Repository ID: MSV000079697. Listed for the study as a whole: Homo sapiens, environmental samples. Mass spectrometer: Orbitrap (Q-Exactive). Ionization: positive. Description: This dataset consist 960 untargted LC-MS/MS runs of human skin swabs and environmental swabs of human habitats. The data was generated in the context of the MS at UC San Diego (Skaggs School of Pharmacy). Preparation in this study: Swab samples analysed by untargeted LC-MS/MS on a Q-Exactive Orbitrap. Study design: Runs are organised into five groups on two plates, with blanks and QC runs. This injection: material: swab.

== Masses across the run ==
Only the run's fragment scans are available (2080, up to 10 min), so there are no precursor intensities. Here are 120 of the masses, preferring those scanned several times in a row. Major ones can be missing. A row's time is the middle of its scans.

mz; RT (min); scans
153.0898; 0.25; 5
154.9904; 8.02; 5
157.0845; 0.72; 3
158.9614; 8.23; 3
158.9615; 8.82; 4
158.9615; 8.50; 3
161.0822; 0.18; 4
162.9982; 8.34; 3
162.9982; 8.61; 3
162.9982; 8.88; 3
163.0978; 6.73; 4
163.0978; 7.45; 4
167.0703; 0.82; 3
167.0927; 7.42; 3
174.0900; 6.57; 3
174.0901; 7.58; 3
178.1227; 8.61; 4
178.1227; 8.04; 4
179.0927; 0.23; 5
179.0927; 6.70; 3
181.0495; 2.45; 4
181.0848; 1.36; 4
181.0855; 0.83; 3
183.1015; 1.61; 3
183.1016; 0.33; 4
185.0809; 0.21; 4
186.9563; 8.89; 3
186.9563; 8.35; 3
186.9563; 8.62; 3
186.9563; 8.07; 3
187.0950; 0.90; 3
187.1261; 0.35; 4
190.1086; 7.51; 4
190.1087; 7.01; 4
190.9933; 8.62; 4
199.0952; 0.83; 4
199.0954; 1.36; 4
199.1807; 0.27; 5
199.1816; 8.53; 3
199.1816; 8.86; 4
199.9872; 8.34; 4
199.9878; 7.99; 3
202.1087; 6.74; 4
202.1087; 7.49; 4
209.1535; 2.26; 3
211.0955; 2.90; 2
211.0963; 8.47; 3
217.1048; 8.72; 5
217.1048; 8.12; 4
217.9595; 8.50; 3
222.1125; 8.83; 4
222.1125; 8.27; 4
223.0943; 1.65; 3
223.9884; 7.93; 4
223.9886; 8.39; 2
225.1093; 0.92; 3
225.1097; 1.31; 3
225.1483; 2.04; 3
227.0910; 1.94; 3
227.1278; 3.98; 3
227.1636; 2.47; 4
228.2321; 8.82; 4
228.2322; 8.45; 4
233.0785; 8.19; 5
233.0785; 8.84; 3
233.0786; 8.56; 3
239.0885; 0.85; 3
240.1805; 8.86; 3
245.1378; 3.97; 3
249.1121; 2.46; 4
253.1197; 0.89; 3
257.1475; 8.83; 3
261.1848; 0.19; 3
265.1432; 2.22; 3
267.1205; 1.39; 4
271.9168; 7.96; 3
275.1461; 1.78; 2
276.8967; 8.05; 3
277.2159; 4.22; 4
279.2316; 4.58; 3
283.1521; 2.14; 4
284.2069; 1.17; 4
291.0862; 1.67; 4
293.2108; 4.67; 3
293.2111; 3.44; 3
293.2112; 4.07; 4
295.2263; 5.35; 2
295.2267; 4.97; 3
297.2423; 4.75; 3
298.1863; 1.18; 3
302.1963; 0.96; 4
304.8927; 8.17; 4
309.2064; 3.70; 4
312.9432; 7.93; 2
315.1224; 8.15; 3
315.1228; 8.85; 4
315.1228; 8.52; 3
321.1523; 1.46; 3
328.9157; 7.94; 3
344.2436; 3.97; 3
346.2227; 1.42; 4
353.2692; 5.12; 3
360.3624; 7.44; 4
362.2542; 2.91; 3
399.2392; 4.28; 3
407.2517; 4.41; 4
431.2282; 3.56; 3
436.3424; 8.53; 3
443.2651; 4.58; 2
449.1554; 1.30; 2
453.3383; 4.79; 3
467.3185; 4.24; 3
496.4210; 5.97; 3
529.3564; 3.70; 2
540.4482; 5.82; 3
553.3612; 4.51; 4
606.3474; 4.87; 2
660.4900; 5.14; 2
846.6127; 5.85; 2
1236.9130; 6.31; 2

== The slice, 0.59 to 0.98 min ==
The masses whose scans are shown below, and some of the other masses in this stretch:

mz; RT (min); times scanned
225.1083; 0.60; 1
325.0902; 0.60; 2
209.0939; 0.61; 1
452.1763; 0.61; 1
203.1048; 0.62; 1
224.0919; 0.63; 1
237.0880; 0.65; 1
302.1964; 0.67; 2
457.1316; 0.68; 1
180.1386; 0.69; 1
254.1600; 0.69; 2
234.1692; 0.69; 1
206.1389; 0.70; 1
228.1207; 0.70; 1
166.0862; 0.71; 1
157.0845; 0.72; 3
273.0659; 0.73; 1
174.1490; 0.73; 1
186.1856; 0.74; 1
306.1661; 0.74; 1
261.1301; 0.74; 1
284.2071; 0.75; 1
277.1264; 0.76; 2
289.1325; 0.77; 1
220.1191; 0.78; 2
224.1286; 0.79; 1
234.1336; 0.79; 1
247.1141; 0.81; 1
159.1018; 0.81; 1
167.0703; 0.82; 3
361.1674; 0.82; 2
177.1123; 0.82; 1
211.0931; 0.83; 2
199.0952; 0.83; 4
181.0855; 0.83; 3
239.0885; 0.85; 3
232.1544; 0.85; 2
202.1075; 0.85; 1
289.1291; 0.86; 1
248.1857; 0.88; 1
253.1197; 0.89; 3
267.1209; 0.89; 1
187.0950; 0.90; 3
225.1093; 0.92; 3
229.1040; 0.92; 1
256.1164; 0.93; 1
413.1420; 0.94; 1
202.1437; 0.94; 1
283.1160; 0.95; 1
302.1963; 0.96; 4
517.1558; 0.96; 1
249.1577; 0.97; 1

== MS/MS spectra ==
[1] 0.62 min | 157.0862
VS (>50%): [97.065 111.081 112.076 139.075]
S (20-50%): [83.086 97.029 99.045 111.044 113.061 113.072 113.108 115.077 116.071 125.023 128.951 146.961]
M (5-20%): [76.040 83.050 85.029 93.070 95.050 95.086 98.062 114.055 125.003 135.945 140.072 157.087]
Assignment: Composition C8H13O3+; not identified further.
Annotated peaks: 83.050 C5H7O+; 83.086 C6H11+; 85.029 C4H5O2+; 93.070 C7H9+; 95.050 C6H7O+; 95.086 C7H11+; 97.029 C5H5O2+; 97.065 C6H9O+; 99.045 C5H7O2+; 111.044 C6H7O2+; 111.081 C7H11O+; 139.075 C8H11O2+; 157.087 precursor

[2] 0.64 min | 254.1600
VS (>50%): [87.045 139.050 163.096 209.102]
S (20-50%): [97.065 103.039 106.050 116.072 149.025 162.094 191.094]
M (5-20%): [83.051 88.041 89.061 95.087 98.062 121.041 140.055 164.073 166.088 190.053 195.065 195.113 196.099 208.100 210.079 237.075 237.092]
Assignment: Ion formula probably C10H24NO6+.

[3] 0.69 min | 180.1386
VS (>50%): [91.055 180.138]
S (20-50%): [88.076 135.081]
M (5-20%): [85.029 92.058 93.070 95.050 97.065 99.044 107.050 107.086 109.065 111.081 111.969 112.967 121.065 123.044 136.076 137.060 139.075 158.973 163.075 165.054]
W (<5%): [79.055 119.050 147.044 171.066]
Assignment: Ion formula probably C11H18NO+.
Annotated peaks: 79.055 C6H7+; 88.076 C4H10NO+; 91.055 C7H7+; 93.070 C7H9+; 95.050 C6H7O+; 97.065 C6H9O+; 107.050 C7H7O+; 107.086 C8H11+; 109.065 C7H9O+; 111.081 C7H11O+; 121.065 C8H9O+; 135.081 C9H11O+; 136.076 C8H10NO+; 180.138 precursor

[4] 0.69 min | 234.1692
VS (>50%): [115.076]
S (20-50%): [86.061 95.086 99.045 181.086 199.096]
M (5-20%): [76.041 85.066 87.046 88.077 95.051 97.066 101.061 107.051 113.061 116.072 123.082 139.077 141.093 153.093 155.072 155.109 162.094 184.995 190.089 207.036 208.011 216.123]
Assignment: Ion formula probably C11H24NO4+. A better scan would help confirm this.

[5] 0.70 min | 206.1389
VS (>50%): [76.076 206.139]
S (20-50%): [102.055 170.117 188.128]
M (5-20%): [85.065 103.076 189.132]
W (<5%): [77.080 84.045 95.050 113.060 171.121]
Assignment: Neutral formula C9H19NO4 ([M+H]+); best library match Dexpanthenol, SMILES CC(C)(CO)C(O)C(=O)NCCCO. Belongs to Lipids and lipid-like molecules / Fatty Acyls.
Annotated peaks: 76.076 C3H10NO+; 84.045 C4H6NO+; 85.065 C5H9O+; 95.050 C6H7O+; 102.055 C4H8NO2+; 103.076 C5H11O2+; 113.060 C6H9O2+; 170.117 C9H16NO2+; 188.128 C9H18NO3+; 206.139 precursor

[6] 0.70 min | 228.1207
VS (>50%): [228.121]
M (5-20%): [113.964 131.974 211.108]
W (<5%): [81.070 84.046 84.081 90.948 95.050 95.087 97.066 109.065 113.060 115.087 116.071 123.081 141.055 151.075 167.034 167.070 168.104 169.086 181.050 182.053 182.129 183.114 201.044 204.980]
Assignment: Comes out with scan 5, and the two masses fit one molecule, C9H19NO4, as [M+H]+ there and [M+Na]+ here. The ion is then C9H19NNaO4+.

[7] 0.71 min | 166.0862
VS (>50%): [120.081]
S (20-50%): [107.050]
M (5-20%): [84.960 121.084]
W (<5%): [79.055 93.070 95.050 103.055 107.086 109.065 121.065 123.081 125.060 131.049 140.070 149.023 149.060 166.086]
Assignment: Composition C9H12NO2+; not identified further.
Annotated peaks: 103.055 C8H7+; 107.050 C7H7O+; 120.081 C8H10N+; 149.060 C9H9O2+; 166.086 precursor

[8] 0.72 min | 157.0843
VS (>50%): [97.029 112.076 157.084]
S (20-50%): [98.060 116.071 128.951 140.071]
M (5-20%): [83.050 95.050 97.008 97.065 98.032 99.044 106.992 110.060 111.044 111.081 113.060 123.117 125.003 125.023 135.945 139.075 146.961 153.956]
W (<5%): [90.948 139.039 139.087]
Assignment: Fragments with one fitting formula: 116.071 C5H10NO2+, 113.060 C6H9O2+, 112.076 C6H10NO+, 111.044 C6H7O2+, 110.060 C6H8NO+, 99.044 C5H7O2+, 98.060 C5H8NO+, 97.029 C5H5O2+, 83.050 C5H7O+.

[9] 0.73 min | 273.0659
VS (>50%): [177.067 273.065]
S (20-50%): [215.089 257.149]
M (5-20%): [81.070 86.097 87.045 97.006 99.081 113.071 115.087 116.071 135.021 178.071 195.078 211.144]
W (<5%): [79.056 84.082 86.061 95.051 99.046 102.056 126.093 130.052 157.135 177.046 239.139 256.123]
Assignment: Fragments with one fitting formula: 116.071 C5H10NO2+, 115.087 C5H11N2O+, 113.071 C5H9N2O+, 99.081 C6H11O+, 87.045 C4H7O2+, 86.097 C5H12N+, 81.070 C6H9+.

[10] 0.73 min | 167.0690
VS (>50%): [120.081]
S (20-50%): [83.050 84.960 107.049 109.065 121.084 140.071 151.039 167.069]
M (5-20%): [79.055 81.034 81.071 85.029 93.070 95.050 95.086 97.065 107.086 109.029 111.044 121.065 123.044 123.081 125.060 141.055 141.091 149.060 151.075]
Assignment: Mass differences fit CO2 to 123.081. Fragments with one fitting formula: 141.055 C7H9O3+, 125.060 C7H9O2+, 123.081 C8H11O+, 123.044 C7H7O2+, 121.065 C8H9O+, 111.044 C6H7O2+, 109.065 C7H9O+, 109.029 C6H5O2+, 107.086 C8H11+, 107.049 C7H7O+, 97.065 C6H9O+, 95.086 C7H11+, 95.050 C6H7O+, 93.070 C7H9+, 85.029 C4H5O2+, 83.050 C5H7O+, 81.071 C6H9+, 81.034 C5H5O+, 79.055 C6H7+.

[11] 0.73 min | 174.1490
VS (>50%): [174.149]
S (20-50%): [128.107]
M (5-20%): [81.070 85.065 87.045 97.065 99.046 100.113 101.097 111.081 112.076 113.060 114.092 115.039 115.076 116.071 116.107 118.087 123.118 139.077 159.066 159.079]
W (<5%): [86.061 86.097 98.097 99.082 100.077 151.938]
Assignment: Ion C9H20NO2+, likely [M+H]+ of C9H19NO2; structure open.
Annotated peaks: 81.070 C6H9+; 85.065 C5H9O+; 86.061 C4H8NO+; 86.097 C5H12N+; 87.045 C4H7O2+; 97.065 C6H9O+; 98.097 C6H12N+; 100.113 C6H14N+; 101.097 C6H13O+; 111.081 C7H11O+; 112.076 C6H10NO+; 114.092 C6H12NO+; 115.076 C6H11O2+; 116.071 C5H10NO2+; 116.107 C6H14NO+; 118.087 C5H12NO2+; 128.107 C7H14NO+; 174.149 precursor

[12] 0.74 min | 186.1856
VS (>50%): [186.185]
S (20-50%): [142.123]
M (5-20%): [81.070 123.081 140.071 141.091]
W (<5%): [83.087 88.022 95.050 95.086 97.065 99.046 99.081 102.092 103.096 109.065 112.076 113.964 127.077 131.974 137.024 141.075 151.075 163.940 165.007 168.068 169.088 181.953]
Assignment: Reads as inorganic or metal-containing ion. A better scan would help confirm this.

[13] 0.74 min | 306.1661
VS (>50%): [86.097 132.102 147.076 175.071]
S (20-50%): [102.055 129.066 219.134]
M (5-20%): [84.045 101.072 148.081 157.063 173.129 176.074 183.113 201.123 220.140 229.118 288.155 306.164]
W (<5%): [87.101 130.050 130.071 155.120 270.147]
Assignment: Ion C12H24N3O6+, likely [M+H]+ of C12H23N3O6; structure open. Class: Polypeptides.
Ranked candidates for C12H23N3O6 [M+H]+: Ser-Ser-Leu, CC(C)CC(NC(=O)C(CO)NC(=O)C(N)CO)C(=O)O 49%; Ser-Ser-Ile, CCC(C)C(NC(=O)C(CO)NC(=O)C(N)CO)C(=O)O 10%; other 41%
Annotated peaks: 84.045 C4H6NO+; 86.097 C5H12N+; 102.055 C4H8NO2+; 129.066 C5H9N2O2+; 132.102 C6H14NO2+; 147.076 C5H11N2O3+; 173.129 C8H17N2O2+; 175.071 C6H11N2O4+; 183.113 C9H15N2O2+; 201.123 C9H17N2O3+; 219.134 C9H19N2O4+; 229.118 C10H17N2O4+; 288.155 C12H22N3O5+; 306.164 precursor

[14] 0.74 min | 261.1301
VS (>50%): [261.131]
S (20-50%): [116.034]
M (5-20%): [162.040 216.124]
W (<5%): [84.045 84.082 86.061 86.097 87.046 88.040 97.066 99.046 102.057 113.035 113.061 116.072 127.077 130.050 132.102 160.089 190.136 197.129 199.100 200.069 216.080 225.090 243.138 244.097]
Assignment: No annotation.

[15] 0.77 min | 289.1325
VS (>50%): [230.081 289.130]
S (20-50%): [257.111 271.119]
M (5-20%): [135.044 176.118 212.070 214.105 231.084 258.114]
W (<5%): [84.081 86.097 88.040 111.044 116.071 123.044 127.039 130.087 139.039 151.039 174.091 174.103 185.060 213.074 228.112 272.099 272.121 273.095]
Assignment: Fragments with one fitting formula: 139.039 C7H7O3+, 84.081 C5H10N+.

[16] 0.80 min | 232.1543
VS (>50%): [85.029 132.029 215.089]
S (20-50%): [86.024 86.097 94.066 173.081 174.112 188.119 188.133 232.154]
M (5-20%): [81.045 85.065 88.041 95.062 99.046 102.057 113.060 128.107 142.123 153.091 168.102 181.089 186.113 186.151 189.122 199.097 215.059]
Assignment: Composition C11H22NO4+; not identified further.
Annotated peaks: 85.029 C4H5O2+; 85.065 C5H9O+; 86.024 C3H4NO2+; 86.097 C5H12N+; 94.066 C6H8N+; 113.060 C6H9O2+; 128.107 C7H14NO+; 132.029 C4H6NO4+; 142.123 C8H16NO+; 153.091 C9H13O2+; 168.102 C9H14NO2+; 173.081 C8H13O4+; 174.112 C8H16NO3+; 186.113 C9H16NO3+; 232.154 precursor

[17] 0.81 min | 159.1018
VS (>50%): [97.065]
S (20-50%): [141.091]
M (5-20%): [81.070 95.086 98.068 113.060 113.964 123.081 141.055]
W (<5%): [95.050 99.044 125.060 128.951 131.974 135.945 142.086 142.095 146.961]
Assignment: Ion C8H15O3+, likely [M+H]+ of C8H14O3; structure open.
Annotated peaks: 81.070 C6H9+; 95.086 C7H11+; 97.065 C6H9O+; 113.060 C6H9O2+; 123.081 C8H11O+; 141.091 C8H13O2+

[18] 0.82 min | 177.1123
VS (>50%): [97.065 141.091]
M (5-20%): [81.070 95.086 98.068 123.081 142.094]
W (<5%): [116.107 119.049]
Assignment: Ion C8H17O4+, likely [M+H]+ of C8H16O4; structure open.
Ranked candidates for C8H16O4 [M+H]+: CC(O)C1(O)CCC(O)OC1C (in silico) 18%; 2,3-Dihydropyrenophorolic acid, CC(O)CCC(O)CCC(=O)O 4%; other 78%
Annotated peaks: 81.070 C6H9+; 95.086 C7H11+; 97.065 C6H9O+; 123.081 C8H11O+; 141.091 C8H13O2+

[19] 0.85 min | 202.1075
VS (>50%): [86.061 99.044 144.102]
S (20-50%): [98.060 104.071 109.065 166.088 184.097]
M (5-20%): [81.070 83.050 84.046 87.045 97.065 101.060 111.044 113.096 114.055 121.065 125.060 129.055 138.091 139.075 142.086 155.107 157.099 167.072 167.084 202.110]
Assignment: Composition C9H16NO4+; not identified further. May be an in-source fragment.
Annotated peaks: 81.070 C6H9+; 83.050 C5H7O+; 86.061 C4H8NO+; 87.045 C4H7O2+; 97.065 C6H9O+; 98.060 C5H8NO+; 99.044 C5H7O2+; 101.060 C5H9O2+; 104.071 C4H10NO2+; 109.065 C7H9O+; 111.044 C6H7O2+; 113.096 C7H13O+; 114.055 C5H8NO2+; 121.065 C8H9O+; 125.060 C7H9O2+; 129.055 C6H9O3+; 138.091 C8H12NO+; 139.075 C8H11O2+; 142.086 C7H12NO2+; 144.102 C7H14NO2+; 184.097 C9H14NO3+; 202.110 precursor

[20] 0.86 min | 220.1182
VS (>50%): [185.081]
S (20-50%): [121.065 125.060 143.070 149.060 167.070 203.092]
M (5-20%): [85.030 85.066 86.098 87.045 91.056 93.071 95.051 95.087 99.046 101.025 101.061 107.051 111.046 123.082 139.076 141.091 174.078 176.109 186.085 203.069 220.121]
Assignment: Ion C9H18NO5+, likely [M+NH4]+ of C9H14O5; structure open.
Annotated peaks: 121.065 C8H9O+; 125.060 C7H9O2+; 139.076 C8H11O2+; 141.091 C8H13O2+; 143.070 C7H11O3+; 149.060 C9H9O2+; 167.070 C9H11O3+; 185.081 C9H13O4+; 203.092 C9H15O5+

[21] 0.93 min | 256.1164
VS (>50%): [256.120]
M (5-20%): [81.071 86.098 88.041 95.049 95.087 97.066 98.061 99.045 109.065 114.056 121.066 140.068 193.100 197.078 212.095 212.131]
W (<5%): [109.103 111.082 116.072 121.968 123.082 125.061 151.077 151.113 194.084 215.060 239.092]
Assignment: Fragments with one fitting formula: 109.065 C7H9O+, 99.045 C5H7O2+, 95.049 C6H7O+.

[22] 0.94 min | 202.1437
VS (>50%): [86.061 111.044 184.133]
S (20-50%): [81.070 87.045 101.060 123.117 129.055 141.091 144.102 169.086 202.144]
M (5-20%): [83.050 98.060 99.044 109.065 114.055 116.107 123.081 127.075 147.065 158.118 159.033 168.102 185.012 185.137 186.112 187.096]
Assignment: Ion C10H20NO3+, likely [M+H]+ of C10H19NO3; structure open.
Annotated peaks: 81.070 C6H9+; 83.050 C5H7O+; 86.061 C4H8NO+; 87.045 C4H7O2+; 98.060 C5H8NO+; 99.044 C5H7O2+; 101.060 C5H9O2+; 109.065 C7H9O+; 111.044 C6H7O2+; 114.055 C5H8NO2+; 116.107 C6H14NO+; 123.081 C8H11O+; 123.117 C9H15+; 127.075 C7H11O2+; 129.055 C6H9O3+; 141.091 C8H13O2+; 144.102 C7H14NO2+; 158.118 C8H16NO2+; 168.102 C9H14NO2+; 184.133 C10H18NO2+; 186.112 C9H16NO3+; 202.144 precursor

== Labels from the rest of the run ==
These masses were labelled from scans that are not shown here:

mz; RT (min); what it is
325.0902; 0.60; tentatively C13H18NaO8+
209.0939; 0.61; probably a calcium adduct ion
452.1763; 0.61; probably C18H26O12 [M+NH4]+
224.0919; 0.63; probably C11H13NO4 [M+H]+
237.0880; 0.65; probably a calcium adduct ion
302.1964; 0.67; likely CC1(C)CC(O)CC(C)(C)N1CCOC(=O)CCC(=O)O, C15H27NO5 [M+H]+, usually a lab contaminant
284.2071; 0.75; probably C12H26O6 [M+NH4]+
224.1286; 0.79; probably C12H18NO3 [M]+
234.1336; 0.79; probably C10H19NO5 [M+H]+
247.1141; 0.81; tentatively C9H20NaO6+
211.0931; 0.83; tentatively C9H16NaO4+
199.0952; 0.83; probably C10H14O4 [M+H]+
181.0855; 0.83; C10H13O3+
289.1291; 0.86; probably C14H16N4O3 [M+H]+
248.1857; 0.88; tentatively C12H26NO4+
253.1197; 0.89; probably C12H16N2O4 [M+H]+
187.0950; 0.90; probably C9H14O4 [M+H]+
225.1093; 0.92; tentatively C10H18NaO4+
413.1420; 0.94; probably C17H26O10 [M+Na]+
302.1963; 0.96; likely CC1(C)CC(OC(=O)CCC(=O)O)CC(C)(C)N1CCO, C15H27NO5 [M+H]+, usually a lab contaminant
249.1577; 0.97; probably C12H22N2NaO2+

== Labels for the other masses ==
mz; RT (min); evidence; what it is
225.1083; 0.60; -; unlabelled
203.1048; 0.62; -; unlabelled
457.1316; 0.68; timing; probably [M+Na]+ of the molecule that gives 452.1763 (C18H26O12)
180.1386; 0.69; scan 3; tentatively C11H18NO+
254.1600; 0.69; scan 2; tentatively C10H24NO6+
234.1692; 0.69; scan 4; tentatively C11H24NO4+
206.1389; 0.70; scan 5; putatively Dexpanthenol, C9H19NO4 [M+H]+
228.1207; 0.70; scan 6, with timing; probably [M+Na]+ of the molecule that gives 206.1389 (putatively Dexpanthenol)
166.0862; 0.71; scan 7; C9H12NO2+
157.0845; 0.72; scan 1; C8H13O3+
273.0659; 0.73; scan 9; unlabelled
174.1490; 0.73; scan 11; probably C9H19NO2 [M+H]+
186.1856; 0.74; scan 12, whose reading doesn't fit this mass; unlabelled
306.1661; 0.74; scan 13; probably C12H23N3O6 [M+H]+
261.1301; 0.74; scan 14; unlabelled
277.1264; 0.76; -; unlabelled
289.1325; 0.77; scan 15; unlabelled
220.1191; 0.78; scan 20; probably C9H14O5 [M+NH4]+
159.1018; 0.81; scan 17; probably C8H14O3 [M+H]+
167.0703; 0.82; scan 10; unlabelled
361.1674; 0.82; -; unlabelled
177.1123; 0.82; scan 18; probably C8H16O4 [M+H]+
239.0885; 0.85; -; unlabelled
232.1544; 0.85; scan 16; C11H22NO4+
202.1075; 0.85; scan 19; C9H16NO4+
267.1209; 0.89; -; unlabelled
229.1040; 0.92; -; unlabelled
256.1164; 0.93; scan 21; unlabelled
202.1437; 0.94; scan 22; probably C10H19NO3 [M+H]+
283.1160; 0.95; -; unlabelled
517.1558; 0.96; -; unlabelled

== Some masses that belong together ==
- At 0.61 min, 2 masses probably come from one molecule, C18H26O12: 452.1763 [M+NH4]+ and 457.1316 [M+Na]+.
- At 0.70 min, 2 masses probably come from one molecule, putatively Dexpanthenol (C9H19NO4): 206.1389 [M+H]+ and 228.1207 [M+Na]+.